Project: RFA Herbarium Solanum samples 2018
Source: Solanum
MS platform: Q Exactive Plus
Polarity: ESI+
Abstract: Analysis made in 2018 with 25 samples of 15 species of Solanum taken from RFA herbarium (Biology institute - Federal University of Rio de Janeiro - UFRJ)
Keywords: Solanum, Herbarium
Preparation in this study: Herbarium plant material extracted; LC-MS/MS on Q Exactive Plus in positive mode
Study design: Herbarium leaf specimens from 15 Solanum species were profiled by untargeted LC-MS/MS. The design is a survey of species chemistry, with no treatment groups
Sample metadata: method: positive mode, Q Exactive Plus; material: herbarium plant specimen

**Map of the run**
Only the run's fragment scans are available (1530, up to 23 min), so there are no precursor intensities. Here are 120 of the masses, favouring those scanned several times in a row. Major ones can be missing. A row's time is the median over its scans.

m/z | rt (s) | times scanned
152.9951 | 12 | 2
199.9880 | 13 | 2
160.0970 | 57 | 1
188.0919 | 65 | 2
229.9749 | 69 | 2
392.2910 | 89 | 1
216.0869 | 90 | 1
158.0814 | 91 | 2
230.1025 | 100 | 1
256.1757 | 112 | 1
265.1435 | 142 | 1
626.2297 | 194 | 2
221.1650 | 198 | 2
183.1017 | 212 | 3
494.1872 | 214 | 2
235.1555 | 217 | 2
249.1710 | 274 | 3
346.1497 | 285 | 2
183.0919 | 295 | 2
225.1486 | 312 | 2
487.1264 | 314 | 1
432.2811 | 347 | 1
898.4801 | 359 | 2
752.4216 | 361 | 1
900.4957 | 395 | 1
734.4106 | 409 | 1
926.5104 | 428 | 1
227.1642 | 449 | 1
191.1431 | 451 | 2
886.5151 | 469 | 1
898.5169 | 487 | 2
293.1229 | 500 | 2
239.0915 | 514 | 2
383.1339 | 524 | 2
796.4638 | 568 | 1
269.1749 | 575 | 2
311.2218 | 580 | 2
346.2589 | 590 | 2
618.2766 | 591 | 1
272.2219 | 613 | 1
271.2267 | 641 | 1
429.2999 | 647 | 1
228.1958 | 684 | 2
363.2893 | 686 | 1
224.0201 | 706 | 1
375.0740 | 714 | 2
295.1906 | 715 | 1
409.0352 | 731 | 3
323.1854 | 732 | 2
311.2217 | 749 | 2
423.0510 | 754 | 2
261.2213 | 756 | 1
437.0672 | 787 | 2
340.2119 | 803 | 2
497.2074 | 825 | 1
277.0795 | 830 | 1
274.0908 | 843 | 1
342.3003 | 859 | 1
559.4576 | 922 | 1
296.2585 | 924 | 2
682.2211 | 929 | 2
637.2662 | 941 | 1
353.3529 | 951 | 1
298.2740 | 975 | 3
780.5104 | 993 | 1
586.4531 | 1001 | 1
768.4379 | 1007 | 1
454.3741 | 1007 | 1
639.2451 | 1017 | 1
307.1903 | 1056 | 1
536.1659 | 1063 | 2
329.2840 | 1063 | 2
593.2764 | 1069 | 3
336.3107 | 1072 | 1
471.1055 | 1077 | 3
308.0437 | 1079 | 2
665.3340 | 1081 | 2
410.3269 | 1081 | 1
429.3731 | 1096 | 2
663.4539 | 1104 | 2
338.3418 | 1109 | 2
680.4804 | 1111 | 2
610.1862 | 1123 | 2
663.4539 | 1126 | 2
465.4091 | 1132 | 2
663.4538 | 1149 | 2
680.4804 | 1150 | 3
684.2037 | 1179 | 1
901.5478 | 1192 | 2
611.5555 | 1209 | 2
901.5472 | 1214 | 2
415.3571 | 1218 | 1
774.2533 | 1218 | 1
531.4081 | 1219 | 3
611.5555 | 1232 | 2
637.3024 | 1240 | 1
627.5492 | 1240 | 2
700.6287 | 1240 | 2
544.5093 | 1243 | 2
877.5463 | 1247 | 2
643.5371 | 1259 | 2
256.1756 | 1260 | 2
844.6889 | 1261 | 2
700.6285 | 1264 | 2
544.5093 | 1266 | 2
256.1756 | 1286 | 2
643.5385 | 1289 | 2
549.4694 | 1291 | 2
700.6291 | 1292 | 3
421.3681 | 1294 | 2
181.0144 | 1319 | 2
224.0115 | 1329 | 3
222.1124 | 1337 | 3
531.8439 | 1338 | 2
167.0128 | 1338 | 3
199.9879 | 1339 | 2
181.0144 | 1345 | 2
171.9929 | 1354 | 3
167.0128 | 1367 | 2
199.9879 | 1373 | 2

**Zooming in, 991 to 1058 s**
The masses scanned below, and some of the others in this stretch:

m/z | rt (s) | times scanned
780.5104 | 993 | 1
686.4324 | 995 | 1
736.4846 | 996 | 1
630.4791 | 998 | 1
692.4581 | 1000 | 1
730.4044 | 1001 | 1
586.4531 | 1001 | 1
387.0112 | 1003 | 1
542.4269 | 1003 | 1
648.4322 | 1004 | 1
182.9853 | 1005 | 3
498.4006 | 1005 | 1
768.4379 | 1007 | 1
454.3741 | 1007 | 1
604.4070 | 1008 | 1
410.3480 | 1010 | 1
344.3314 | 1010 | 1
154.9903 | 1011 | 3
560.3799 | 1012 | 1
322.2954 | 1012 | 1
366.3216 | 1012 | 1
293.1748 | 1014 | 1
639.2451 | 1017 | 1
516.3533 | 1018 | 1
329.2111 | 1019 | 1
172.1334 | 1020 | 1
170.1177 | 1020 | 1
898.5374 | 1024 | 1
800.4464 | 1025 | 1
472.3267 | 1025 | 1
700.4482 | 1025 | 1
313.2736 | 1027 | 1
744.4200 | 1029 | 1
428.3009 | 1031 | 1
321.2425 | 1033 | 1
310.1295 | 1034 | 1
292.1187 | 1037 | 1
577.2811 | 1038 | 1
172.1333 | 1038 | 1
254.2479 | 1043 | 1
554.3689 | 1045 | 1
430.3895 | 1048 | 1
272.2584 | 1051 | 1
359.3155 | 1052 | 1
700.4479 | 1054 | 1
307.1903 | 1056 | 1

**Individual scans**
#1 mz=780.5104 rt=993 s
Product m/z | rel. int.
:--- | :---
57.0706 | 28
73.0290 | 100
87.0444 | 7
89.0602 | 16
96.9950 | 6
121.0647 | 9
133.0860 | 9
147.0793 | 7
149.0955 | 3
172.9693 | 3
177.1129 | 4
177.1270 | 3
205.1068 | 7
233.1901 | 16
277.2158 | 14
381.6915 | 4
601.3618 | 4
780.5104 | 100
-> Likely formula C39H70O14 ([M+NH4]+, ion C39H74NO14+).
Peaks:
- 57.0706 C4H9+
- 73.0290 C3H5O2+
- 87.0444 C4H7O2+
- 89.0602 C4H9O2+
- 121.0647 C8H9O+
- 133.0860 C6H13O3+
- 205.1068 C9H17O5+
- 233.1901 C16H25O+
- 277.2158 C18H29O2+
- 780.5104 precursor
Chance of each structure for C39H70O14 [M+NH4]+:
- CC(C)(C)CC(C)(C)c1ccc(OCCOCCOCCOCCOCCOCCOCCOCCOCCOCCOCCOCCOC=O)cc1 (in silico): 7%
- CCCCCCCCc1ccc(OCCOCCOCCOCCOCCOCCOCCOCCOCCOCCOCCOCCC(=O)O)cc1: 6%
- CCCCCCCCc1ccc(OCCOCCOCCOCCOCCOCCOCCOCCOCCOCCOCCOCC(=O)OC)cc1: 4%
- none of these: 83%

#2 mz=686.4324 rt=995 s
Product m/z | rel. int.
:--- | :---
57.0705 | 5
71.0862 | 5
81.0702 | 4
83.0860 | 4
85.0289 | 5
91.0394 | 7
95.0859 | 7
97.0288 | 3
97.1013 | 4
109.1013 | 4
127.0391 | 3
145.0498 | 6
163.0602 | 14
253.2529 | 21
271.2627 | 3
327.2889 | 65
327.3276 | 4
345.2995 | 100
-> Tentative composition C32H64NO14+.
Peaks:
- 57.0705 C4H9+
- 71.0862 C5H11+
- 85.0289 C4H5O2+
- 91.0394 C3H7O3+
- 95.0859 C7H11+
- 109.1013 C8H13+
- 145.0498 C6H9O4+
- 163.0602 C6H11O5+
- 253.2529 C17H33O+
- 327.2889 C20H39O3+
- 345.2995 C20H41O4+

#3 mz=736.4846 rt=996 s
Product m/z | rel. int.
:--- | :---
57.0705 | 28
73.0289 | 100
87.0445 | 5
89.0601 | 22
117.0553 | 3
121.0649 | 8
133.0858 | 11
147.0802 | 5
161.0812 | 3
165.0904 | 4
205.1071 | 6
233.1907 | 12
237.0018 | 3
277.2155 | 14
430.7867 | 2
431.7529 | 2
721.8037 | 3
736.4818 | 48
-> Likely formula C37H66O13 ([M+NH4]+, ion C37H70NO13+). Likely class: Benzene and substituted derivatives.
Peaks:
- 57.0705 C4H9+
- 73.0289 C3H5O2+
- 87.0445 C4H7O2+
- 89.0601 C4H9O2+
- 121.0649 C8H9O+
- 133.0858 C6H13O3+
- 147.0802 C10H11O+
- 205.1071 C9H17O5+
- 233.1907 C16H25O+
- 277.2155 C18H29O2+
- 736.4818 precursor
Chance of each structure for C37H66O13 [M+NH4]+:
- CC(C)(C)CC(C)(C)c1ccc(OCCOCCOCCOCCOCCOCCOCCOCCOCCOCCOCCOC=O)cc1 (in silico): 13%
- CCCCCCCCc1ccc(OCCOCCOCCOCCOCCOCCOCCOCCOCCOCCOCC(=O)OC)cc1: 3%
- none of these: 84%

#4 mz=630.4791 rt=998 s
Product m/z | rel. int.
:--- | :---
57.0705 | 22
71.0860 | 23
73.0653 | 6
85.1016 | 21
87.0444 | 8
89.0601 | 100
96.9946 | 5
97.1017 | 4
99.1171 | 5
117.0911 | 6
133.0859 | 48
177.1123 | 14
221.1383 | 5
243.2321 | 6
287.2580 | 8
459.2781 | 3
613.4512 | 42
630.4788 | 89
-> Tentatively CCCCCCCCCCCOCCOCCOCCOCCOCCOCCOCCOCCOCCOCCO or a related isomer (C31H64O11, [M+NH4]+). Likely class: Organooxygen compounds.
Peaks:
- 57.0705 C4H9+
- 71.0860 C5H11+
- 73.0653 C4H9O+
- 85.1016 C6H13+
- 87.0444 C4H7O2+
- 89.0601 C4H9O2+
- 99.1171 C7H15+
- 117.0911 C6H13O2+
- 133.0859 C6H13O3+
- 177.1123 C8H17O4+
- 221.1383 C10H21O5+
- 243.2321 C15H31O2+
- 287.2580 C17H35O3+
- 613.4512 C31H65O11+ (loss of NH3)
- 630.4788 precursor

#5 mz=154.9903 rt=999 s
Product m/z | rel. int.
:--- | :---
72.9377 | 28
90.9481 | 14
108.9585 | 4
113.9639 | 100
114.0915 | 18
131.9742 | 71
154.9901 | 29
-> Likely inorganic or metal-containing ion.

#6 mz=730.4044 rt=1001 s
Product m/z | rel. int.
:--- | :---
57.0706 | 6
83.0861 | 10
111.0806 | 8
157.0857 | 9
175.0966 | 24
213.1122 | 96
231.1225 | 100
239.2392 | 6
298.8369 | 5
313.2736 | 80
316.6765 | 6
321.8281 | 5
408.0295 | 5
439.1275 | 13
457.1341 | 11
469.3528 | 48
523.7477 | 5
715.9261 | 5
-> Tentatively the lipid SQDG 24:1;O2 (C33H60O14S, [M+NH4]+).
Peaks:
- 57.0706 C4H9+
- 83.0861 C6H11+
- 111.0806 C7H11O+
- 157.0857 C8H13O3+
- 175.0966 C8H15O4+
- 213.1122 C11H17O4+
- 231.1225 C11H19O5+
- 313.2736 C19H37O3+
- 469.3528 C27H49O6+

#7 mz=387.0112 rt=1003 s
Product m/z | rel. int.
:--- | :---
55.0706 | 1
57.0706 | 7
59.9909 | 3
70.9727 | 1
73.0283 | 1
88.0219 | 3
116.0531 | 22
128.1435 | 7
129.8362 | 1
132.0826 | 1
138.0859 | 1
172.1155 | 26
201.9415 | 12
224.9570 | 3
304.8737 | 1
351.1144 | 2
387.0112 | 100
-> Fragments with one fitting formula: 128.1435 C8H18N+, 73.0283 C3H5O2+. Formula: undetermined. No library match.

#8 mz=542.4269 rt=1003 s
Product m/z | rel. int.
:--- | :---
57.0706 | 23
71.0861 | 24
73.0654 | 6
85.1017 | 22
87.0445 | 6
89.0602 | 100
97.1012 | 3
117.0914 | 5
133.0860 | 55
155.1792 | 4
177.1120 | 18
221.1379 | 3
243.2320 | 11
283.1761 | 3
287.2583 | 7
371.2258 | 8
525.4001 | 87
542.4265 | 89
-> Tentatively CCCCCCCCCCCOCCOCCOCCOCCOCCOCCOCCOCCO or a related isomer (C27H56O9, [M+NH4]+). Likely class: Organooxygen compounds.
Peaks:
- 57.0706 C4H9+
- 71.0861 C5H11+
- 73.0654 C4H9O+
- 85.1017 C6H13+
- 87.0445 C4H7O2+
- 89.0602 C4H9O2+
- 117.0914 C6H13O2+
- 133.0860 C6H13O3+
- 177.1120 C8H17O4+
- 243.2320 C15H31O2+
- 287.2583 C17H35O3+
- 525.4001 C27H57O9+ (loss of NH3)
- 542.4265 precursor

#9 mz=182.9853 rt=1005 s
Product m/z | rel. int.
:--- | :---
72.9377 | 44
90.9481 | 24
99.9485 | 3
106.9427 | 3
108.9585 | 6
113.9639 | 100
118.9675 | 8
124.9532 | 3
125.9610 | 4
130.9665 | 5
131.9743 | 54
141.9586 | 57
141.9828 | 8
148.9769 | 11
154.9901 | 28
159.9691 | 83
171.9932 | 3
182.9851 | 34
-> Likely inorganic or metal-containing ion.

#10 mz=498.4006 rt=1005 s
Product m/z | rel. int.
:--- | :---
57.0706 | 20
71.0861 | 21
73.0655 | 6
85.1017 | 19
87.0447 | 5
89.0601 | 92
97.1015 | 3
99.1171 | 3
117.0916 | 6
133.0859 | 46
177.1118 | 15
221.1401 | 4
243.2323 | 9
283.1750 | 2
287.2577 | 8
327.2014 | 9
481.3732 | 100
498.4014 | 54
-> Tentatively CCCCCCCCCCCOCCOCCOCCOCCOCCOCCOCCO or a related isomer (C25H52O8, [M+NH4]+). Likely class: Organooxygen compounds.
Peaks:
- 57.0706 C4H9+
- 71.0861 C5H11+
- 73.0655 C4H9O+
- 85.1017 C6H13+
- 87.0447 C4H7O2+
- 89.0601 C4H9O2+
- 117.0916 C6H13O2+
- 133.0859 C6H13O3+
- 177.1118 C8H17O4+
- 243.2323 C15H31O2+
- 327.2014 C14H31O8+ (loss of C11H25N)
- 481.3732 C25H53O8+ (loss of NH3)
- 498.4014 precursor

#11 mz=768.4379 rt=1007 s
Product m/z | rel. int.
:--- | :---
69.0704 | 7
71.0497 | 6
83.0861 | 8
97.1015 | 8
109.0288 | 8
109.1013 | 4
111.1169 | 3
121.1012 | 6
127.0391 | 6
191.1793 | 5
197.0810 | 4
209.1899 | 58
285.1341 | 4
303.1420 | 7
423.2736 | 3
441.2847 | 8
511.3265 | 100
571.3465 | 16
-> Fragments with one fitting formula: 127.0391 C6H7O3+, 121.1012 C9H13+, 109.0288 C6H5O2+, 97.1015 C7H13+, 69.0704 C5H9+. Formula: undetermined. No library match.

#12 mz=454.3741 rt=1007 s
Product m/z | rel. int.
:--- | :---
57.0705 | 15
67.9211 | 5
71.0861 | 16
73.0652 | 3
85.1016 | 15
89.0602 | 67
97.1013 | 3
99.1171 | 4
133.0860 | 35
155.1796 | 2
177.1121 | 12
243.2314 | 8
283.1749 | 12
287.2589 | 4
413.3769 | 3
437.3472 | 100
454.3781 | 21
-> Tentatively CCCCCCCCCCCOCCOCCOCCOCCOCCOCCO or a related isomer (C23H48O7, [M+NH4]+). Likely class: Organooxygen compounds.
Peaks:
- 57.0705 C4H9+
- 71.0861 C5H11+
- 85.1016 C6H13+
- 89.0602 C4H9O2+
- 133.0860 C6H13O3+
- 177.1121 C8H17O4+
- 243.2314 C15H31O2+
- 283.1749 C12H27O7+ (loss of C11H25N)
- 437.3472 C23H49O7+ (loss of NH3)
- 454.3781 precursor

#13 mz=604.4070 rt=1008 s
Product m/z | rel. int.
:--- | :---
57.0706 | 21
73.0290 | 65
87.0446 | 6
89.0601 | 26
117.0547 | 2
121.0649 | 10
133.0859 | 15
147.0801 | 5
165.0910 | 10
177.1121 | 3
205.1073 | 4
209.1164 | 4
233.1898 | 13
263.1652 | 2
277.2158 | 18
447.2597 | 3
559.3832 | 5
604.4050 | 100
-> Likely formula C31H54O10 ([M+NH4]+, ion C31H58NO10+).
Peaks:
- 57.0706 C4H9+
- 73.0290 C3H5O2+
- 87.0446 C4H7O2+
- 89.0601 C4H9O2+
- 121.0649 C8H9O+
- 133.0859 C6H13O3+
- 147.0801 C10H11O+
- 165.0910 C10H13O2+
- 177.1121 C8H17O4+
- 205.1073 C9H17O5+
- 209.1164 C12H17O3+
- 233.1898 C16H25O+
- 277.2158 C18H29O2+
- 447.2597 C22H39O9+ (loss of C9H19NO)
- 559.3832 C30H55O9+ (loss of CH3NO)
- 604.4050 precursor
Chance of each structure for C31H54O10 [M+NH4]+:
- CC(C)(C)CC(C)(C)c1ccc(OCCOCCOCCOCCOCCOCCOCCOCCOC=O)cc1 (in silico): 17%
- none of these: 83%

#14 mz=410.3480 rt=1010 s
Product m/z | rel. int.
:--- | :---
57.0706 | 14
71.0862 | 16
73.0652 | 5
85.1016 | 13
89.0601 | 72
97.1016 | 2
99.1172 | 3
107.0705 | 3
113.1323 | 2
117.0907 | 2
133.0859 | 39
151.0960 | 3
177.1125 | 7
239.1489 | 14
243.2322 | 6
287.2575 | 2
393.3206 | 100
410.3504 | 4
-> Tentatively 2-[2-[2-[2-(2-undecoxyethoxy)ethoxy]ethoxy]ethoxy]ethanol, CCCCCCCCCCCOCCOCCOCCOCCOCCO or a related isomer (C21H44O6, [M+NH4]+). Likely class: Organooxygen compounds.
Peaks:
- 57.0706 C4H9+
- 71.0862 C5H11+
- 73.0652 C4H9O+
- 85.1016 C6H13+
- 239.1489 C10H23O6+ (loss of C11H25N)
- 393.3206 C21H45O6+ (loss of NH3)
- 410.3504 precursor

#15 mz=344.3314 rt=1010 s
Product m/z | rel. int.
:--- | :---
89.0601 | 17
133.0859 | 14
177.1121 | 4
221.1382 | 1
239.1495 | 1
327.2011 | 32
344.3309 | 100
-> Fragments with one fitting formula: 133.0859 C6H13O3+, 89.0601 C4H9O2+. Often a marker: 133.0859 (polyethylene glycol unit), 89.0601 (polyethylene glycol unit); isomers are possible. Formula: undetermined. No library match.

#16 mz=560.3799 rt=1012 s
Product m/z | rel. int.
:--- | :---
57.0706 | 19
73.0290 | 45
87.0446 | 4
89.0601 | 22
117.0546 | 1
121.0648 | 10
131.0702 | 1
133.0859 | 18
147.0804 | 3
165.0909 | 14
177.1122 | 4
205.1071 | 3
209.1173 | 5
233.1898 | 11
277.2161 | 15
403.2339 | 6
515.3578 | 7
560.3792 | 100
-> Likely formula C29H50O9 ([M+NH4]+, ion C29H54NO9+). Likely class: Benzene and substituted derivatives.
Peaks:
- 57.0706 C4H9+
- 73.0290 C3H5O2+
- 87.0446 C4H7O2+
- 89.0601 C4H9O2+
- 121.0648 C8H9O+
- 133.0859 C6H13O3+
- 147.0804 C10H11O+
- 165.0909 C10H13O2+
- 177.1122 C8H17O4+
- 205.1071 C9H17O5+
- 209.1173 C12H17O3+
- 233.1898 C16H25O+
- 277.2161 C18H29O2+
- 403.2339 C20H35O8+ (loss of C9H19NO)
- 515.3578 C28H51O8+ (loss of CH3NO)
- 560.3792 precursor
Chance of each structure for C29H50O9 [M+NH4]+:
- CC(C)(C)CC(C)(C)c1ccc(OCCOCCOCCOCCOCCOCCOCCOC=O)cc1 (in silico): 16%
- none of these: 84%

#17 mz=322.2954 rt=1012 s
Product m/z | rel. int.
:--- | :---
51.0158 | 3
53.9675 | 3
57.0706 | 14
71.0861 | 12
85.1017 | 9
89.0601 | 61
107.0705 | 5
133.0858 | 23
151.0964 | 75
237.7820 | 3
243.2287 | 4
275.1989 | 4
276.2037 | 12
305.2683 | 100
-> Likely 2-[2-(2-undecoxyethoxy)ethoxy]ethanol, CCCCCCCCCCCOCCOCCOCCO or a close isomer (C17H36O4, [M+NH4]+). Likely class: Organooxygen compounds.
Peaks:
- 57.0706 C4H9+
- 71.0861 C5H11+
- 85.1017 C6H13+
- 107.0705 C4H11O3+
- 151.0964 C6H15O4+ (loss of C11H25N)
- 305.2683 C17H37O4+ (loss of NH3)

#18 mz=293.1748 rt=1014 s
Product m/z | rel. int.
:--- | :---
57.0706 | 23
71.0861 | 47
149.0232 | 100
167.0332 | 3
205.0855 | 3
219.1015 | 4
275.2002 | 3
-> Likely formula C17H24O4 ([M+H]+, ion C17H25O4+). Likely class: Benzene and substituted derivatives.
Peaks:
- 57.0706 C4H9+
- 71.0861 C5H11+
- 149.0232 C8H5O3+ (loss of C9H20O)
- 219.1015 C13H15O3+ (loss of C4H10O)
Chance of each structure for C17H24O4 [M+H]+:
- monoisononyl phthalate, CC(C)CCCCCCOC(=O)c1ccccc1C(=O)O: 18%
- 2-nonoxycarbonylbenzoic acid, CCCCCCCCCOC(=O)c1ccccc1C(=O)O: 17%
- none of these: 65%

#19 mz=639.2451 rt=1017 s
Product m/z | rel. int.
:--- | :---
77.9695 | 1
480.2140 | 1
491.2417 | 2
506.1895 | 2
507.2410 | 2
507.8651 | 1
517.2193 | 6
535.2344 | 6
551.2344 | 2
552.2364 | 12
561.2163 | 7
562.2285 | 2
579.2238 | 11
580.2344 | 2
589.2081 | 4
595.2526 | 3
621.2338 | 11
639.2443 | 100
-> Likely formula C35H34N4O8 ([M+H]+, ion C35H35N4O8+). Likely class: Tetrapyrroles and derivatives.
Peaks:
- 480.2140 C26H30N3O6+ (loss of C9H5NO2)
- 507.2410 C33H33NO4+•
- 552.2364 C32H32N4O5+•
- 579.2238 C33H31N4O6+ (loss of C2H4O2)
- 589.2081 C34H29N4O6+
- 621.2338 C35H33N4O7+ (loss of H2O)
- 639.2443 precursor

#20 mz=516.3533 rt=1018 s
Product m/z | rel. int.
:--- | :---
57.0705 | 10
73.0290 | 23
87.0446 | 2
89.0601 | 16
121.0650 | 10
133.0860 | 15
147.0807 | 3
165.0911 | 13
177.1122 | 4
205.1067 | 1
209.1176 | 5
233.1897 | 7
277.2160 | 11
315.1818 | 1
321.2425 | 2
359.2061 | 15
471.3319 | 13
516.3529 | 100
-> Likely formula C27H46O8 ([M+NH4]+, ion C27H50NO8+).
Peaks:
- 57.0705 C4H9+
- 73.0290 C3H5O2+
- 87.0446 C4H7O2+
- 121.0650 C8H9O+
- 147.0807 C10H11O+
- 165.0911 C10H13O2+
- 205.1067 C9H17O5+
- 209.1176 C12H17O3+
- 233.1897 C16H25O+
- 277.2160 C18H29O2+
- 321.2425 C20H33O3+ (loss of C7H17NO5)
- 359.2061 C18H31O7+ (loss of C9H19NO)
- 471.3319 C26H47O7+ (loss of CH3NO)
- 516.3529 precursor
Chance of each structure for C27H46O8 [M+NH4]+:
- CC(C)(C)CC(C)(C)c1ccc(OCCOCCOCCOCCOCCOCCOC=O)cc1 (in silico): 16%
- none of these: 84%

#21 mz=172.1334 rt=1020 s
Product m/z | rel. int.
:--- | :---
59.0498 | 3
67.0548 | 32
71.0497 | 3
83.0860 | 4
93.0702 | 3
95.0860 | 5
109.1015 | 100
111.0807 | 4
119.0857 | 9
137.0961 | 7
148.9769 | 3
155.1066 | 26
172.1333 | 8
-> Likely formula C9H14O2 ([M+NH4]+, ion C9H18NO2+).
Peaks:
- 67.0548 C5H7+ (loss of C4H11NO2)
- 83.0860 C6H11+ (loss of C3H7NO2)
- 95.0860 C7H11+ (loss of C2H7NO2)
- 109.1015 C8H13+ (loss of CH5NO2)
- 111.0807 C7H11O+ (loss of C2H7NO)
- 119.0857 C9H11+ (loss of 2 H2O + NH3)
- 137.0961 C9H13O+ (loss of H2O + NH3)
- 155.1066 C9H15O2+ (loss of NH3)
- 172.1333 precursor

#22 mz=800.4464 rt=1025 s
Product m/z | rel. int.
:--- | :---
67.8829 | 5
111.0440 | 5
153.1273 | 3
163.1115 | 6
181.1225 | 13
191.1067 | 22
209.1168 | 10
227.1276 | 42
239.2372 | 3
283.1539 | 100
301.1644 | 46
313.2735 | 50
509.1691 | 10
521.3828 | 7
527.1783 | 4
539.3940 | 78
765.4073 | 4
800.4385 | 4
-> Tentatively the lipid SQDG 28:2;O3 (C37H66O15S, [M+NH4]+). A better scan would help confirm this.
Peaks:
- 111.0440 C6H7O2+
- 163.1115 C11H15O+
- 181.1225 C11H17O2+
- 191.1067 C12H15O2+
- 209.1168 C12H17O3+
- 227.1276 C12H19O4+
- 283.1539 C15H23O5+
- 301.1644 C15H25O6+
- 313.2735 C19H37O3+
- 521.3828 C31H53O6+
- 527.1783 C21H35O13S+
- 539.3940 C31H55O7+
- 800.4385 precursor

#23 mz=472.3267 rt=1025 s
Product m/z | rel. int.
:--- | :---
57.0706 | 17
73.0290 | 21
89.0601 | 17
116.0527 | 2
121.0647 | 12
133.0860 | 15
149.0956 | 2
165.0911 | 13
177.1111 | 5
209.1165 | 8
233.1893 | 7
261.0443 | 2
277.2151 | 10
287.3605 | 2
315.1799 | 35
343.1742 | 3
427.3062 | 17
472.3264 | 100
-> Likely formula C25H42O7 ([M+NH4]+, ion C25H46NO7+). Likely class: Benzene and substituted derivatives.
Peaks:
- 57.0706 C4H9+
- 73.0290 C3H5O2+
- 121.0647 C8H9O+
- 149.0956 C10H13O+
- 165.0911 C10H13O2+
- 209.1165 C12H17O3+
- 233.1893 C16H25O+
- 315.1799 C16H27O6+ (loss of C9H19NO)
- 427.3062 C24H43O6+ (loss of CH3NO)
- 472.3264 precursor
Chance of each structure for C25H42O7 [M+NH4]+:
- CC(C)(C)CC(C)(C)c1ccc(OCCOCCOCCOCCOCCOC=O)cc1 (in silico): 17%
- none of these: 83%

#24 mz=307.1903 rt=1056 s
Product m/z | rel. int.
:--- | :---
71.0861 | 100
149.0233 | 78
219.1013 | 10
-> Likely formula C18H26O4 ([M+H]+, ion C18H27O4+). Likely class: Benzene and substituted derivatives.
Peaks:
- 71.0861 C5H11+
- 149.0233 C8H5O3+ (loss of C10H22O)
- 219.1013 C13H15O3+ (loss of C5H12O)
Chance of each structure for C18H26O4 [M+H]+:
- Diisopentyl phthalate, CC(C)CCOC(=O)c1ccccc1C(=O)OCCC(C)C: 8%
- Dipentyl phthalate, CCCCCOC(=O)c1ccccc1C(=O)OCCCCC: 6%
- none of these: 86%

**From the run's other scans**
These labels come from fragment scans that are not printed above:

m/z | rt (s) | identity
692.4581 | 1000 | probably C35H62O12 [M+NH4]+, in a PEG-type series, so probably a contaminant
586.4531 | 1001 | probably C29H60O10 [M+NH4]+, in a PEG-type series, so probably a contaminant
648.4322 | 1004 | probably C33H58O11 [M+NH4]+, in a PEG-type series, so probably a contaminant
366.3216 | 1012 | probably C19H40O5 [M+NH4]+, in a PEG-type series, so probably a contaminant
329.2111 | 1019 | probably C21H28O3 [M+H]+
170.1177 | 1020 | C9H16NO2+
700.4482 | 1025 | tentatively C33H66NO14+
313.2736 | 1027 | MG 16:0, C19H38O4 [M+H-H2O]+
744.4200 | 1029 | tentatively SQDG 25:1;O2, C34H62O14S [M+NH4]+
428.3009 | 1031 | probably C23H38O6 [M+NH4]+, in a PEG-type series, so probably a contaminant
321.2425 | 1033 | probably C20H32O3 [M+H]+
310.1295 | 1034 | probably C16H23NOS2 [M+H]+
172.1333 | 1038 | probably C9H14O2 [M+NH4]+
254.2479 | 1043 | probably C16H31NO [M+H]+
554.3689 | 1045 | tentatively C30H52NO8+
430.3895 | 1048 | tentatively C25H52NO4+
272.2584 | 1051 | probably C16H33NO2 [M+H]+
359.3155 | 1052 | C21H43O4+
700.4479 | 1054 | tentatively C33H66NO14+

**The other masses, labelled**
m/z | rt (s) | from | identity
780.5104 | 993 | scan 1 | probably C39H70O14 [M+NH4]+, in a PEG-type series, so probably a contaminant
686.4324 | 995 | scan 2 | tentatively C32H64NO14+
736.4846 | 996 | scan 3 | probably C37H66O13 [M+NH4]+, in a PEG-type series, so probably a contaminant
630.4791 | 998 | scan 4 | tentatively CCCCCCCCCCCOCCOCCOCCOCCOCCOCCOCCOCCOCCOCCO or an isomer, C31H64O11 [M+NH4]+, usually a lab contaminant
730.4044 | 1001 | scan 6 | tentatively SQDG 24:1;O2, C33H60O14S [M+NH4]+
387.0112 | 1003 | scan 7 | unlabelled
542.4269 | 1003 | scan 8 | tentatively CCCCCCCCCCCOCCOCCOCCOCCOCCOCCOCCOCCO or an isomer, C27H56O9 [M+NH4]+, usually a lab contaminant
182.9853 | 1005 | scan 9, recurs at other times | probably an inorganic or metal-containing ion (perhaps background, or a peak's tail)
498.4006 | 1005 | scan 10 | tentatively CCCCCCCCCCCOCCOCCOCCOCCOCCOCCOCCO or an isomer, C25H52O8 [M+NH4]+, usually a lab contaminant
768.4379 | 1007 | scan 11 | unlabelled
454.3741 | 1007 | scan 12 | tentatively CCCCCCCCCCCOCCOCCOCCOCCOCCOCCO or an isomer, C23H48O7 [M+NH4]+, usually a lab contaminant
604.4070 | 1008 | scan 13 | probably C31H54O10 [M+NH4]+, in a PEG-type series, so probably a contaminant
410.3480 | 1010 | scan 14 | tentatively 2-[2-[2-[2-(2-undecoxyethoxy)ethoxy]ethoxy]ethoxy]ethanol or an isomer, C21H44O6 [M+NH4]+, usually a lab contaminant
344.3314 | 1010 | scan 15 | unlabelled
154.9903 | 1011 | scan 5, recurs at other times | probably an inorganic or metal-containing ion (perhaps background, or a peak's tail)
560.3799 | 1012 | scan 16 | probably C29H50O9 [M+NH4]+, in a PEG-type series, so probably a contaminant
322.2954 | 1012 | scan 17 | likely 2-[2-(2-undecoxyethoxy)ethoxy]ethanol or an isomer, C17H36O4 [M+NH4]+, usually a lab contaminant
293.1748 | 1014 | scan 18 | probably C17H24O4 [M+H]+
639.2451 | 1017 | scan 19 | probably C35H34N4O8 [M+H]+
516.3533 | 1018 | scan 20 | probably C27H46O8 [M+NH4]+, in a PEG-type series, so probably a contaminant
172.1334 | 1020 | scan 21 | probably C9H14O2 [M+NH4]+
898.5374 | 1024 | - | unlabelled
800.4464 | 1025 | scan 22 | tentatively SQDG 28:2;O3, C37H66O15S [M+NH4]+
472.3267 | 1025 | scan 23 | probably C25H42O7 [M+NH4]+, in a PEG-type series, so probably a contaminant
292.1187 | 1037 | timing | probably [M+H-H2O]+ of the molecule that gives 310.1295 (C16H23NOS2)
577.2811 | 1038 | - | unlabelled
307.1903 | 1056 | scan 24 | probably C18H26O4 [M+H]+

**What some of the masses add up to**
- At 1034 s, 2 masses probably come from one molecule, C16H23NOS2: 310.1295 [M+H]+ and 292.1187 [M+H-H2O]+.